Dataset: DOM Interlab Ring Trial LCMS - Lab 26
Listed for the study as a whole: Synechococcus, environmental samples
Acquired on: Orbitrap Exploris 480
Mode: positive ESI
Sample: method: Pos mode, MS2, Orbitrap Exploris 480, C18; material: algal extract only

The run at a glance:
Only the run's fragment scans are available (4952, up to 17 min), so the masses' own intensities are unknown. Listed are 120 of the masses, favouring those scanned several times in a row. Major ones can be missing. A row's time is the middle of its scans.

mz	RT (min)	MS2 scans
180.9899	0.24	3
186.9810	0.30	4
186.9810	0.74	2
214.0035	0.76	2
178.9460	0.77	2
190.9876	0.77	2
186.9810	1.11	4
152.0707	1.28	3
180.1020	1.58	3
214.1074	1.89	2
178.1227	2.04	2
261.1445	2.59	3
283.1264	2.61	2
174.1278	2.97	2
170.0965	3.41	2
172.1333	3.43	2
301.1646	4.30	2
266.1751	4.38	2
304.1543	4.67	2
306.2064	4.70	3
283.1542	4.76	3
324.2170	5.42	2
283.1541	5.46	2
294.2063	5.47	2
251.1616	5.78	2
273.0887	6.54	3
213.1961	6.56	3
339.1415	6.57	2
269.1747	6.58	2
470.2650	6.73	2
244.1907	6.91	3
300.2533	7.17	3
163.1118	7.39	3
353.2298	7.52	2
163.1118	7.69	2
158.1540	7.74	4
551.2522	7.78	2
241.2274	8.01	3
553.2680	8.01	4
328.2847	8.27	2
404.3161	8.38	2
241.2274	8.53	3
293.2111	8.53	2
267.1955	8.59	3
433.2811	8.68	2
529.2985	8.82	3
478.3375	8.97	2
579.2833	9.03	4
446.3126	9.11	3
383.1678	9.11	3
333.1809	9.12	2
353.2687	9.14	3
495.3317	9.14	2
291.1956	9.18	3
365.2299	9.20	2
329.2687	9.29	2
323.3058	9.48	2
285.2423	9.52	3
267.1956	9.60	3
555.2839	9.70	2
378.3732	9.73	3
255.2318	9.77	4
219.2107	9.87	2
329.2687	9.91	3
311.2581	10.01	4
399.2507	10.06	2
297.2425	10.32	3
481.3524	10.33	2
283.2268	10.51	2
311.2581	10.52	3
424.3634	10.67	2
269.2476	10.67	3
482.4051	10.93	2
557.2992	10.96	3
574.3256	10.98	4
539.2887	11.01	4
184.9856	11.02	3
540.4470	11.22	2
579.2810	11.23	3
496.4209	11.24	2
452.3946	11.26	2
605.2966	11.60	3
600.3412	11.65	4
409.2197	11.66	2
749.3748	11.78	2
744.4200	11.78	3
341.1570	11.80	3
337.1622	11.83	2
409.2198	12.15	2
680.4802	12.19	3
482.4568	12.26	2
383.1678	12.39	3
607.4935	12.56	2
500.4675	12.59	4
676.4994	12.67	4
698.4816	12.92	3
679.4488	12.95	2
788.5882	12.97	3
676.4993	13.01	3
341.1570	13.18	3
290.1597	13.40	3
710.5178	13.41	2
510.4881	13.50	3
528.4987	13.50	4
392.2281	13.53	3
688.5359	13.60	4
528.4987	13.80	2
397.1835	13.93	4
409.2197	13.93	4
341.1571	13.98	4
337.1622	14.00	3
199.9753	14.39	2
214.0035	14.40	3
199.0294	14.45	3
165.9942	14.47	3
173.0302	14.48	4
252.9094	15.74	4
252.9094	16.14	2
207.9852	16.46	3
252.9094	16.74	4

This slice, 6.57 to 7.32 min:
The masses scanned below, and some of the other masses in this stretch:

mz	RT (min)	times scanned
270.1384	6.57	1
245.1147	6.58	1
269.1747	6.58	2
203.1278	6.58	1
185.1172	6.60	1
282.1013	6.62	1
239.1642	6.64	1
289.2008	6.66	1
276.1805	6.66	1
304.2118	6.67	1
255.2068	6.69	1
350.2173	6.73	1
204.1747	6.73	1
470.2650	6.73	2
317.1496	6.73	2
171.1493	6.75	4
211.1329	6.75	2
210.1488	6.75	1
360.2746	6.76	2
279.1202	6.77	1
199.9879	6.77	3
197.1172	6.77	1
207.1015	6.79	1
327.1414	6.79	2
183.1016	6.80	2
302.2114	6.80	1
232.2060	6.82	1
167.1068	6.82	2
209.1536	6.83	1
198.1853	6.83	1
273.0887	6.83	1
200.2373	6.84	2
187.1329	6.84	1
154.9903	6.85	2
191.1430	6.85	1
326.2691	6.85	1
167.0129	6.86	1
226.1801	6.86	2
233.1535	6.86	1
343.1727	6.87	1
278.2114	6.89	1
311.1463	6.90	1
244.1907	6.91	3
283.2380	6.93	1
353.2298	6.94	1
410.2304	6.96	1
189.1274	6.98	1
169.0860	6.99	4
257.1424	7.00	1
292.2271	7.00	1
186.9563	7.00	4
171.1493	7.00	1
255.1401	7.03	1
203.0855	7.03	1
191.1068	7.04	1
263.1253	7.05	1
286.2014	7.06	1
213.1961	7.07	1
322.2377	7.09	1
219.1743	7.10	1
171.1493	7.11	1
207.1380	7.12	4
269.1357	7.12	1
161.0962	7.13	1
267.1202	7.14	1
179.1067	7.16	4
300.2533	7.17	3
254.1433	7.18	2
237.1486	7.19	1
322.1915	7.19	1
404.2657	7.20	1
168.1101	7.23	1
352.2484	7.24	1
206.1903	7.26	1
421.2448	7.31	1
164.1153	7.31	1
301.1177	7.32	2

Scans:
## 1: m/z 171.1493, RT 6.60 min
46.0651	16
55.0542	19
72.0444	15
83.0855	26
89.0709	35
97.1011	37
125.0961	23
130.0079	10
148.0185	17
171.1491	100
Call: Composition C9H19N2O+; not identified further. (p = 0.99).
Assigned peaks:
m/z 46.0651 C2H8N+ loss of C7H11NO
m/z 55.0542 C4H7+ loss of C5H12N2O
m/z 72.0444 C3H6NO+ loss of C6H13N
m/z 83.0855 C6H11+ loss of C3H8N2O
m/z 89.0709 C3H9N2O+ loss of C6H10
m/z 97.1011 C7H13+ loss of C2H6N2O
m/z 125.0961 C8H13O+ loss of CH6N2
m/z 171.1491 precursor

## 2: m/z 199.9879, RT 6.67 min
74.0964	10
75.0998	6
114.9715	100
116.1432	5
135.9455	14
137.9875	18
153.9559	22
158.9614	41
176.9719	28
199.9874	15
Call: Reads as inorganic or metal-containing ion. (p = 0.80)

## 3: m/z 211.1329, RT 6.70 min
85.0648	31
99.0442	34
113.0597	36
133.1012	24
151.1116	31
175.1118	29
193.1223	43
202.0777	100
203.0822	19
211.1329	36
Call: C12H19O3+; most likely C12H18O3 as [M+H]+. No structure assigned. (p = 0.78).
Assigned peaks:
m/z 85.0648 C5H9O+ loss of C7H10O2
m/z 99.0442 C5H7O2+ loss of C7H12O
m/z 113.0597 C6H9O2+ loss of C6H10O
m/z 133.1012 C10H13+ loss of C2H6O3
m/z 151.1116 C10H15O+ loss of C2H4O2
m/z 175.1118 C12H15O+ loss of 2 H2O
m/z 193.1223 C12H17O2+ loss of H2O
m/z 211.1329 precursor

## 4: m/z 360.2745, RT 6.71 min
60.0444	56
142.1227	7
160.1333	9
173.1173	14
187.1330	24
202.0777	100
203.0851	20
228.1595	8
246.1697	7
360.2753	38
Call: Composition C19H38NO5+; not identified further. This scan alone may not settle the call.

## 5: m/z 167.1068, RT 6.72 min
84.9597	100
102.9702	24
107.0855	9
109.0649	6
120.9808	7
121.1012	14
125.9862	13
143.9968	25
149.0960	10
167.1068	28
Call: Tentative composition C10H15O2+. Some main peaks are unassigned, so the spectrum may be mixed.

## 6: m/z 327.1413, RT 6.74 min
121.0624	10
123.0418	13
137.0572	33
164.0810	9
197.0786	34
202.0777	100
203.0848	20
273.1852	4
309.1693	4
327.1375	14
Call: Tentative composition C14H24NaO7+.

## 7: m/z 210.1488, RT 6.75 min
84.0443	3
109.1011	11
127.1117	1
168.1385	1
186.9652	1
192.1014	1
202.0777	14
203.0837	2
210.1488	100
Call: Tentative composition C12H20NO2+.

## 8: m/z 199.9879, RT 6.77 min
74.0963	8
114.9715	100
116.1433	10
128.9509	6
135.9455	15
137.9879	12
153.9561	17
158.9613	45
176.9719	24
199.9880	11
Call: Reads as inorganic or metal-containing ion. (p = 0.80)

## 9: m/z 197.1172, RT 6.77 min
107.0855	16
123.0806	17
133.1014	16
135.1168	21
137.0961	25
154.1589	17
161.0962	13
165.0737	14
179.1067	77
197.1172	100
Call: Composition C11H17O3+; not identified further. (p = 1.00).
Assigned peaks:
m/z 107.0855 C8H11+ loss of C3H6O3
m/z 123.0806 C8H11O+ loss of C3H6O2
m/z 133.1014 C10H13+ loss of CH2O2 + H2O
m/z 135.1168 C10H15+ loss of CH2O3
m/z 137.0961 C9H13O+ loss of C2H4O2
m/z 161.0962 C11H13O+ loss of 2 H2O
m/z 179.1067 C11H15O2+ loss of H2O
m/z 197.1172 precursor

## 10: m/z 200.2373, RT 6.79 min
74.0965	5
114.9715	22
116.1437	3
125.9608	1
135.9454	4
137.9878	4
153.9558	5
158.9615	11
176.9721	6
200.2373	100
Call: Tentative composition C13H30N+. This spectrum alone may not be enough to confirm it.

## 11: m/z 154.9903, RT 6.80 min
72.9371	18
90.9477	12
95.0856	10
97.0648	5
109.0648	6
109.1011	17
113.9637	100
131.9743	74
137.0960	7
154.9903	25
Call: Likely iron adduct ion: FeC4H7N2O+. (p = 0.92)

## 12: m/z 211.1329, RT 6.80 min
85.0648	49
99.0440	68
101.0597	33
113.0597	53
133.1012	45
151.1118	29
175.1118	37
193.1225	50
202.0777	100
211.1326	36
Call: C12H19O3+; most likely C12H18O3 as [M+H]+. No structure assigned. (p = 0.78).
Assigned peaks:
m/z 85.0648 C5H9O+ loss of C7H10O2
m/z 99.0440 C5H7O2+ loss of C7H12O
m/z 101.0597 C5H9O2+ loss of C7H10O
m/z 113.0597 C6H9O2+ loss of C6H10O
m/z 133.1012 C10H13+ loss of C2H6O3
m/z 151.1118 C10H15O+ loss of C2H4O2
m/z 175.1118 C12H15O+ loss of 2 H2O
m/z 193.1225 C12H17O2+ loss of H2O
m/z 211.1326 precursor

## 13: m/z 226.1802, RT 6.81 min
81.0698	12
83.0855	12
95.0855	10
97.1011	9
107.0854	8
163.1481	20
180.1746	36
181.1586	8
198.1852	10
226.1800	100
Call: Composition C13H24NO2+; not identified further. (p = 1.00).
Assigned peaks:
m/z 81.0698 C6H9+ loss of C7H15NO2
m/z 83.0855 C6H11+ loss of C7H13NO2
m/z 95.0855 C7H11+ loss of C6H13NO2
m/z 97.1011 C7H13+ loss of C6H11NO2
m/z 107.0854 C8H11+ loss of C5H13NO2
m/z 163.1481 C12H19+ loss of CH5NO2
m/z 180.1746 C12H22N+ loss of CH2O2
m/z 181.1586 C12H21O+ loss of CH3NO
m/z 198.1852 C12H24NO+ loss of CO
m/z 226.1800 precursor

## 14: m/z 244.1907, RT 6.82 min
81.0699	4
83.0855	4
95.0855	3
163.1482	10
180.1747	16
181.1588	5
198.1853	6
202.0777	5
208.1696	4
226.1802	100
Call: C13H26NO3+; most likely C13H25NO3 as [M+H]+. No structure assigned. (p = 0.98).
Possible structures for C13H25NO3 [M+H]+ (probability):
13-amino-13-oxotridecanoic acid, NC(=O)CCCCCCCCCCCC(=O)O (in silico) 0.21
other 0.79
Assigned peaks:
m/z 81.0699 C6H9+ loss of C7H17NO3
m/z 83.0855 C6H11+ loss of C7H15NO3
m/z 163.1482 C12H19+
m/z 180.1747 C12H22N+ loss of CH2O2 + H2O
m/z 181.1588 C12H21O+ loss of CH5NO2
m/z 198.1853 C12H24NO+ loss of CH2O2
m/z 208.1696 C13H22NO+ loss of 2 H2O
m/z 226.1802 C13H24NO2+ loss of H2O

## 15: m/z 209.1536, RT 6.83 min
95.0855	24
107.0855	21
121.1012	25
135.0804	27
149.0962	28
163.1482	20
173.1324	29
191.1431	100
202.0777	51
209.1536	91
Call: Composition C13H21O2+; not identified further. (p = 1.00).
Possible structures for C13H20O2 [M+H]+ (probability):
CC(=O)C=CC12OC1(C)CCCC2(C)C 0.11
3,3,5-trimethyl-4-[(E)-3-oxobut-1-enyl]cyclohexan-1-one, CC(=O)C=CC1C(C)CC(=O)CC1(C)C 0.03
other 0.86
Assigned peaks:
m/z 95.0855 C7H11+ loss of C6H10O2
m/z 107.0855 C8H11+ loss of C5H10O2
m/z 121.1012 C9H13+ loss of C4H8O2
m/z 135.0804 C9H11O+ loss of C4H10O
m/z 149.0962 C10H13O+ loss of C3H8O
m/z 163.1482 C12H19+ loss of CH2O2
m/z 173.1324 C13H17+ loss of 2 H2O
m/z 191.1431 C13H19O+ loss of H2O
m/z 209.1536 precursor

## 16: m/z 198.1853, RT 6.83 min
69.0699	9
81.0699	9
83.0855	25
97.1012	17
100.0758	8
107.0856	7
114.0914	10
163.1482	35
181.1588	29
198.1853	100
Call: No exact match. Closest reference: 12-Hydroxy lauric acid, O=C(O)CCCCCCCCCCCO ([M+H-H2O]+ 199.1693), shifted by -0.9840 (+HN -O). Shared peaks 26, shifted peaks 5. Ion formula C12H24NO+. Likely change: O replaced by NH (such as acid to amide).
Assigned peaks:
m/z 69.0699 C5H9+ loss of C7H15NO
m/z 81.0699 C6H9+ loss of C6H15NO
m/z 83.0855 C6H11+ loss of C6H13NO
m/z 97.1012 C7H13+ loss of C5H11NO
m/z 100.0758 C5H10NO+ loss of C7H14
m/z 107.0856 C8H11+
m/z 114.0914 C6H12NO+ loss of C6H12
m/z 163.1482 C12H19+ loss of H2O + NH3
m/z 181.1588 C12H21O+ loss of NH3
m/z 198.1853 precursor

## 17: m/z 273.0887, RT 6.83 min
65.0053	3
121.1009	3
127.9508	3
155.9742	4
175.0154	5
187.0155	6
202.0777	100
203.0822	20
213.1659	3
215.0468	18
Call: Tentative composition C17H14NaO2+. (p = 0.57).
Assigned peaks:
m/z 215.0468 C14H8NaO+ loss of C3H6O

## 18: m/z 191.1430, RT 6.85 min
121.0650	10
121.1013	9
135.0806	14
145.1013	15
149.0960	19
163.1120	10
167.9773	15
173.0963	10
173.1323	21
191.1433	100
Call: Composition C13H19O+; not identified further. (p = 1.00).
Possible structures (probability):
4-[(E)-but-2-enylidene]-3,5,5-trimethylcyclohex-2-en-1-one, CC=CC=C1C(C)=CC(=O)CC1(C)C as [M+H]+ 0.16
CC1CCC2(C)CCC(=O)C=C2C1(C)O as [M+H-H2O]+ 0.06
other 0.78
Assigned peaks:
m/z 121.0650 C8H9O+ loss of C5H10
m/z 121.1013 C9H13+ loss of C4H6O
m/z 135.0806 C9H11O+ loss of C4H8
m/z 145.1013 C11H13+ loss of C2H6O
m/z 149.0960 C10H13O+ loss of C3H6
m/z 163.1120 C11H15O+ loss of C2H4
m/z 173.1323 C13H17+ loss of H2O
m/z 191.1433 precursor

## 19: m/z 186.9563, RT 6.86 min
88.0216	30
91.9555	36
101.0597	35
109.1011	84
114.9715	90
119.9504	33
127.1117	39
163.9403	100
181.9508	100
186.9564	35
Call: Reads as inorganic or metal-containing ion. This scan alone may not settle the call. (p = 0.78)

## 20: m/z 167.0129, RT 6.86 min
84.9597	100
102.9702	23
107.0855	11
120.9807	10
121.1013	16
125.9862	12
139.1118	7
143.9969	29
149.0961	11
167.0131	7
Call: Reads as inorganic or metal-containing ion. This scan alone may not settle the call. (p = 0.78)

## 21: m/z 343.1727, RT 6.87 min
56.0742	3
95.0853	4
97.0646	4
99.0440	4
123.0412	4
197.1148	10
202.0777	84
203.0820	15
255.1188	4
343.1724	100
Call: Ranked ion formulas (unconfirmed): C21H27O2S+, score 0.08. Mass differences fit C6H10O4 to 197.1148.

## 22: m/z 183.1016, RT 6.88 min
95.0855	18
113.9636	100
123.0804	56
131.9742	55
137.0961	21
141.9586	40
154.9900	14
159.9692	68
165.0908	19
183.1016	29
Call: Composition C10H15O3+; not identified further. This scan alone may not settle the call. Some main peaks are unassigned, so the spectrum may be mixed.

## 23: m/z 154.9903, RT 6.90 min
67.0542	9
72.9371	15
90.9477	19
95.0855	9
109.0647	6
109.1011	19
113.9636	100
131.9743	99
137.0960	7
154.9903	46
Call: Likely iron adduct ion: FeC4H7N2O+. (p = 0.92)

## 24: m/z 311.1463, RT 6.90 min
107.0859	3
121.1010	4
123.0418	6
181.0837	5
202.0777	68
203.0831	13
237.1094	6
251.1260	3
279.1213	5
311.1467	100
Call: Tentative composition C14H24NaO6+. This ion alone may not settle the call.

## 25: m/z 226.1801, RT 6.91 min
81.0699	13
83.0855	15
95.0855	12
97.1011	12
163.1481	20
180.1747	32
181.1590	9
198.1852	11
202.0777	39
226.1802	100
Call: Composition C13H24NO2+; not identified further. (p = 0.99).
Assigned peaks:
m/z 81.0699 C6H9+ loss of C7H15NO2
m/z 83.0855 C6H11+ loss of C7H13NO2
m/z 95.0855 C7H11+ loss of C6H13NO2
m/z 97.1011 C7H13+ loss of C6H11NO2
m/z 163.1481 C12H19+ loss of CH5NO2
m/z 180.1747 C12H22N+ loss of CH2O2
m/z 181.1590 C12H21O+ loss of CH3NO
m/z 198.1852 C12H24NO+ loss of CO
m/z 226.1802 precursor

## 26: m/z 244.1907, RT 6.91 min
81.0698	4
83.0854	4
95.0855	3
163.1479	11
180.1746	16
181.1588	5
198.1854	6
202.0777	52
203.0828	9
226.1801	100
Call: C13H26NO3+; most likely C13H25NO3 as [M+H]+. No structure assigned. (p = 0.89).
Assigned peaks:
m/z 81.0698 C6H9+ loss of C7H17NO3
m/z 163.1479 C12H19+
m/z 180.1746 C12H22N+ loss of CH2O2 + H2O
m/z 181.1588 C12H21O+ loss of CH5NO2
m/z 198.1854 C12H24NO+ loss of CH2O2
m/z 226.1801 C13H24NO2+ loss of H2O

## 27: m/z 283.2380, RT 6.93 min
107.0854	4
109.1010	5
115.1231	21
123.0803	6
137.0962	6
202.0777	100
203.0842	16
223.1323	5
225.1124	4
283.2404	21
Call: Low-mass fragments fit 137.0962 C9H13O+, 123.0803 C8H11O+, 115.1231 C6H15N2+, 109.1010 C8H13+.

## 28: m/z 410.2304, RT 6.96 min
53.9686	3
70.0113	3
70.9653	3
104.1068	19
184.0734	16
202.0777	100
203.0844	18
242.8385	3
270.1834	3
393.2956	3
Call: Ranked ion formulas (unconfirmed): C18H37NO7P+, score 0.60. The first would be C18H36NO7P as [M+H]+. Assuming C18H37NO7P+: fragments: 184.0734 C5H15NO4P+, 104.1068 C5H14NO+.

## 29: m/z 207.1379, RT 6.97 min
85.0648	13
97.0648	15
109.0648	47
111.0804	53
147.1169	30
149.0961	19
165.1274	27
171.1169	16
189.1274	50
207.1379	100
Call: Composition C13H19O2+; not identified further. (p = 1.00).
Possible structures for C13H18O2 [M+H]+ (probability):
4-Oxo-b-ionone, CC(=O)C=CC1=C(C)C(=O)CCC1(C)C 0.06
CC1=CCC2(O1)C(C)=CC(=O)CC2(C)C 0.04
3,5,5-trimethyl-4-[(E)-3-oxobut-1-enyl]cyclohex-3-en-1-one, CC(=O)C=CC1=C(C)CC(=O)CC1(C)C 0.04
other 0.86
Assigned peaks:
m/z 85.0648 C5H9O+ loss of C8H10O
m/z 97.0648 C6H9O+ loss of C7H10O
m/z 109.0648 C7H9O+ loss of C6H10O
m/z 111.0804 C7H11O+ loss of C6H8O
m/z 147.1169 C11H15+ loss of C2H4O2
m/z 149.0961 C10H13O+ loss of C3H6O
m/z 165.1274 C11H17O+ loss of C2H2O
m/z 171.1169 C13H15+ loss of 2 H2O
m/z 189.1274 C13H17O+ loss of H2O
m/z 207.1379 precursor

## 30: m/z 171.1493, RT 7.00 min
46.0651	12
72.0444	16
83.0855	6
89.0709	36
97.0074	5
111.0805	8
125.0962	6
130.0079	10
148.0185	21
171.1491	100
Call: C9H19N2O+; most likely C9H18N2O as [M+H]+. No structure assigned. (p = 0.96).
Possible structures for C9H18N2O [M+H]+ (probability):
3-Cyclohexyl-1,1-dimethylurea, CN(C)C(=O)NC1CCCCC1 0.43
other 0.57
Assigned peaks:
m/z 46.0651 C2H8N+ loss of C7H11NO
m/z 72.0444 C3H6NO+ loss of C6H13N
m/z 83.0855 C6H11+ loss of C3H8N2O
m/z 89.0709 C3H9N2O+ loss of C6H10
m/z 111.0805 C7H11O+ loss of C2H8N2
m/z 125.0962 C8H13O+ loss of CH6N2
m/z 171.1491 precursor

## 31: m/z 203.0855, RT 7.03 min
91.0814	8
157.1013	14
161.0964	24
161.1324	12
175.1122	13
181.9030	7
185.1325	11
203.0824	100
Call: Tentative composition C16H11+. May be an in-source fragment.

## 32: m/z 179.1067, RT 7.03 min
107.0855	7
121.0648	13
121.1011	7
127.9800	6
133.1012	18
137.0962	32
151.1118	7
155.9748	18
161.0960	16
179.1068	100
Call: Composition C11H15O2+; not identified further. (p = 1.00).
Assigned peaks:
m/z 107.0855 C8H11+ loss of C3H4O2
m/z 121.0648 C8H9O+ loss of C3H6O
m/z 121.1011 C9H13+ loss of C2H2O2
m/z 133.1012 C10H13+ loss of CH2O2
m/z 137.0962 C9H13O+ loss of C2H2O
m/z 151.1118 C10H15O+ loss of CO
m/z 161.0960 C11H13O+ loss of H2O
m/z 179.1068 precursor

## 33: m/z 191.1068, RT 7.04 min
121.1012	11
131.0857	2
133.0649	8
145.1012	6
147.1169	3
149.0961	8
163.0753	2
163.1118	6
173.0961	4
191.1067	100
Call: Composition C12H15O2+; not identified further. (p = 1.00).
Assigned peaks:
m/z 121.1012 C9H13+ loss of C3H2O2
m/z 131.0857 C10H11+ loss of C2H4O2
m/z 133.0649 C9H9O+ loss of C3H6O
m/z 145.1012 C11H13+ loss of CH2O2
m/z 147.1169 C11H15+ loss of CO2
m/z 149.0961 C10H13O+ loss of C2H2O
m/z 163.0753 C10H11O2+ loss of C2H4
m/z 163.1118 C11H15O+ loss of CO
m/z 173.0961 C12H13O+ loss of H2O
m/z 191.1067 precursor

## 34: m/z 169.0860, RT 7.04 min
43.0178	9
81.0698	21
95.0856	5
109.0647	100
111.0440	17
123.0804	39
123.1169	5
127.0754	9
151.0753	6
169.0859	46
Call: C9H13O3+; most likely C9H12O3 as [M+H]+. No structure assigned. (p = 0.83).
Possible structures for C9H12O3 [M+H]+ (probability):
3-methyl-2-(3-oxobutyl)-2H-furan-5-one, CC(=O)CCC1OC(=O)C=C1C 0.27
3,5-dimethyl-5-(2-oxopropyl)furan-2-one, CC(=O)CC1(C)C=C(C)C(=O)O1 0.14
CC(=O)CCC1=C(C)COC1=O (in silico) 0.05
other 0.54
Assigned peaks:
m/z 43.0178 C2H3O+ loss of C7H10O2
m/z 81.0698 C6H9+ loss of C3H4O3
m/z 95.0856 C7H11+ loss of C2H2O3
m/z 109.0647 C7H9O+ loss of C2H4O2
m/z 111.0440 C6H7O2+ loss of C3H6O
m/z 123.0804 C8H11O+ loss of CH2O2
m/z 127.0754 C7H11O2+ loss of C2H2O
m/z 151.0753 C9H11O2+ loss of H2O
m/z 169.0859 precursor

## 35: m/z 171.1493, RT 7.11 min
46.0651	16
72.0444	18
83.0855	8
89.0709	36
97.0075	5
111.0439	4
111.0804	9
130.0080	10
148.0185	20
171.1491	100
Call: C9H19N2O+; most likely C9H18N2O as [M+H]+. No structure assigned. (p = 0.97).
Possible structures for C9H18N2O [M+H]+ (probability):
3-Cyclohexyl-1,1-dimethylurea, CN(C)C(=O)NC1CCCCC1 0.44
other 0.56
Assigned peaks:
m/z 46.0651 C2H8N+ loss of C7H11NO
m/z 72.0444 C3H6NO+ loss of C6H13N
m/z 83.0855 C6H11+ loss of C3H8N2O
m/z 89.0709 C3H9N2O+ loss of C6H10
m/z 111.0804 C7H11O+ loss of C2H8N2
m/z 171.1491 precursor

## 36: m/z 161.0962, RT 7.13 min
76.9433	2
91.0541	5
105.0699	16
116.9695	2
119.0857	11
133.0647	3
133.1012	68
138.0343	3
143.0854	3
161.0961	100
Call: Composition C11H13O+; not identified further. (p = 1.00).
Assigned peaks:
m/z 91.0541 C7H7+ loss of C4H6O
m/z 105.0699 C8H9+ loss of C3H4O
m/z 119.0857 C9H11+ loss of C2H2O
m/z 133.0647 C9H9O+ loss of C2H4
m/z 133.1012 C10H13+ loss of CO
m/z 143.0854 C11H11+ loss of H2O
m/z 161.0961 precursor

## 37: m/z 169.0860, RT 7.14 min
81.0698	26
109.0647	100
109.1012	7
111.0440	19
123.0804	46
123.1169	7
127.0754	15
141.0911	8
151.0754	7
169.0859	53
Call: Composition C9H13O3+; not identified further. (p = 1.00).
Assigned peaks:
m/z 81.0698 C6H9+ loss of C3H4O3
m/z 109.0647 C7H9O+ loss of C2H4O2
m/z 111.0440 C6H7O2+ loss of C3H6O
m/z 123.0804 C8H11O+ loss of CH2O2
m/z 127.0754 C7H11O2+ loss of C2H2O
m/z 141.0911 C8H13O2+ loss of CO
m/z 151.0754 C9H11O2+ loss of H2O
m/z 169.0859 precursor

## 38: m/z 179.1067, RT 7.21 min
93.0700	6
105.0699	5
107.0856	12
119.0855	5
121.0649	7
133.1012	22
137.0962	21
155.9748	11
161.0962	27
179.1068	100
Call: Composition C11H15O2+; not identified further. (p = 1.00).
Assigned peaks:
m/z 93.0700 C7H9+ loss of C4H6O2
m/z 105.0699 C8H9+ loss of C3H6O2
m/z 107.0856 C8H11+ loss of C3H4O2
m/z 119.0855 C9H11+ loss of C2H4O2
m/z 121.0649 C8H9O+ loss of C3H6O
m/z 133.1012 C10H13+ loss of CH2O2
m/z 137.0962 C9H13O+ loss of C2H2O
m/z 161.0962 C11H13O+ loss of H2O
m/z 179.1068 precursor

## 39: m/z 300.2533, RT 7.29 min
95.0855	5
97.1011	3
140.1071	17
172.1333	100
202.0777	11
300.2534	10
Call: Composition C17H34NO3+; not identified further. (p = 0.95).
Assigned peaks:
m/z 95.0855 C7H11+
m/z 140.1071 C8H14NO+ loss of C9H20O2
m/z 172.1333 C9H18NO2+ loss of C8H16O
m/z 300.2534 precursor

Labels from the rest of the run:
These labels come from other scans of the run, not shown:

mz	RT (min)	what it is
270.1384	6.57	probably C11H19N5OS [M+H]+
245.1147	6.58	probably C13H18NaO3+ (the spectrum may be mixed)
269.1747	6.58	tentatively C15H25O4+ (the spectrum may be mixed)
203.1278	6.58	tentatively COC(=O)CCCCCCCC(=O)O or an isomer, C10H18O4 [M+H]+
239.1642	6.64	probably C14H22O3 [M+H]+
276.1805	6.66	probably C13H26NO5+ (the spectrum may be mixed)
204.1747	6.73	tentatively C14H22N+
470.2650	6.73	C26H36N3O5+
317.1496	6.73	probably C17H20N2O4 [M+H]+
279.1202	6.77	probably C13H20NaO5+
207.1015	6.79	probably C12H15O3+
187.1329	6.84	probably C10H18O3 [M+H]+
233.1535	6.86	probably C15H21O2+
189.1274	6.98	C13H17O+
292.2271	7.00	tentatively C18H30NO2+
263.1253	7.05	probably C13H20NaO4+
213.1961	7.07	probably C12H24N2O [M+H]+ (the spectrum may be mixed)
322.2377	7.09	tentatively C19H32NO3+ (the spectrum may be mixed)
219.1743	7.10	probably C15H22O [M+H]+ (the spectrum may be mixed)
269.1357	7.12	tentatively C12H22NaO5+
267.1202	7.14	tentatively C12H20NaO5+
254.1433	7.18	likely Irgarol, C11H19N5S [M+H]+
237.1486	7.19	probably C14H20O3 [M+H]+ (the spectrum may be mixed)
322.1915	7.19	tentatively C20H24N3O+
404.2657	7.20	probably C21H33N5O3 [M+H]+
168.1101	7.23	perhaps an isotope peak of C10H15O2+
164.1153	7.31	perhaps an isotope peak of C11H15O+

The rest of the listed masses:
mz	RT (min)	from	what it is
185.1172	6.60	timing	probably [M+H-H2O]+ of the molecule that gives 203.1278 (tentatively COC(=O)CCCCCCCC(=O)O or an isomer)
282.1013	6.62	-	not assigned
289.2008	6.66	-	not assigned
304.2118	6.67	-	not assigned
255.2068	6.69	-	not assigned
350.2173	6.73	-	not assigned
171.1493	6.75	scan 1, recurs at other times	C9H19N2O+ (perhaps background, or a peak's tail)
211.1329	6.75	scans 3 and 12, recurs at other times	probably C12H18O3 [M+H]+ (perhaps background, or a peak's tail)
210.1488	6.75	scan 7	tentatively C12H20NO2+
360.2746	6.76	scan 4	probably C19H38NO5+
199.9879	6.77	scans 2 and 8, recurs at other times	probably an inorganic or metal-containing ion (perhaps background, or a peak's tail)
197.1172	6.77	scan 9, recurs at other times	C11H17O3+ (perhaps background, or a peak's tail)
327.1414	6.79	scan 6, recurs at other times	tentatively C14H24NaO7+ (perhaps background, or a peak's tail)
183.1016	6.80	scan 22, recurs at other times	probably C10H15O3+ (the spectrum may be mixed) (perhaps background, or a peak's tail)
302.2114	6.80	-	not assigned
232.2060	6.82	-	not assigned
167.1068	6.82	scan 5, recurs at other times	tentatively C10H15O2+ (the spectrum may be mixed) (perhaps background, or a peak's tail)
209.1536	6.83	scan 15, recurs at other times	C13H21O2+ (perhaps background, or a peak's tail)
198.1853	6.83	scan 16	C12H24NO+
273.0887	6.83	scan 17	tentatively C17H14NaO2+
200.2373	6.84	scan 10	tentatively C13H30N+
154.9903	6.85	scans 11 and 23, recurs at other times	probably an iron adduct ion (perhaps background, or a peak's tail)
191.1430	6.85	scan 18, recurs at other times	C13H19O+ (perhaps background, or a peak's tail)
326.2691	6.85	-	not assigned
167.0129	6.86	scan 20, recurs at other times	probably an inorganic or metal-containing ion (perhaps background, or a peak's tail)
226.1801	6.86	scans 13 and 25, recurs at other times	C13H24NO2+ (perhaps background, or a peak's tail)
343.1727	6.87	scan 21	not assigned
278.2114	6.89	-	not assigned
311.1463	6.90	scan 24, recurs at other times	tentatively C14H24NaO6+ (perhaps background, or a peak's tail)
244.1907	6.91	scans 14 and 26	probably C13H25NO3 [M+H]+
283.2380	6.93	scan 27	not assigned
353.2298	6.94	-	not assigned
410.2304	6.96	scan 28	not assigned
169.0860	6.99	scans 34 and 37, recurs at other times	probably C9H12O3 [M+H]+ (perhaps background, or a peak's tail)
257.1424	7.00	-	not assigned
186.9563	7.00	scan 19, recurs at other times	probably an inorganic or metal-containing ion (perhaps background, or a peak's tail)
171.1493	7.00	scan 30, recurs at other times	probably C9H18N2O [M+H]+ (perhaps background, or a peak's tail)
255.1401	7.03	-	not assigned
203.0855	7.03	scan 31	tentatively C16H11+
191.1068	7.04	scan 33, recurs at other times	C12H15O2+ (perhaps background, or a peak's tail)
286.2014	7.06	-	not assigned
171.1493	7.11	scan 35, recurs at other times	probably C9H18N2O [M+H]+ (perhaps background, or a peak's tail)
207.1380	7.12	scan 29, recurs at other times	C13H19O2+ (perhaps background, or a peak's tail)
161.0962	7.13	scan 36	C11H13O+
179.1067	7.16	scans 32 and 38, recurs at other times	C11H15O2+ (perhaps background, or a peak's tail)
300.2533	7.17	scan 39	C17H34NO3+
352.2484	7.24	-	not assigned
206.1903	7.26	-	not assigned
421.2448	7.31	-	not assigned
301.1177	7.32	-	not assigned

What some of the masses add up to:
- At 6.58 min, 2 masses probably come from one molecule, tentatively COC(=O)CCCCCCCC(=O)O or an isomer (C10H18O4): 203.1278 [M+H]+ and 185.1172 [M+H-H2O]+.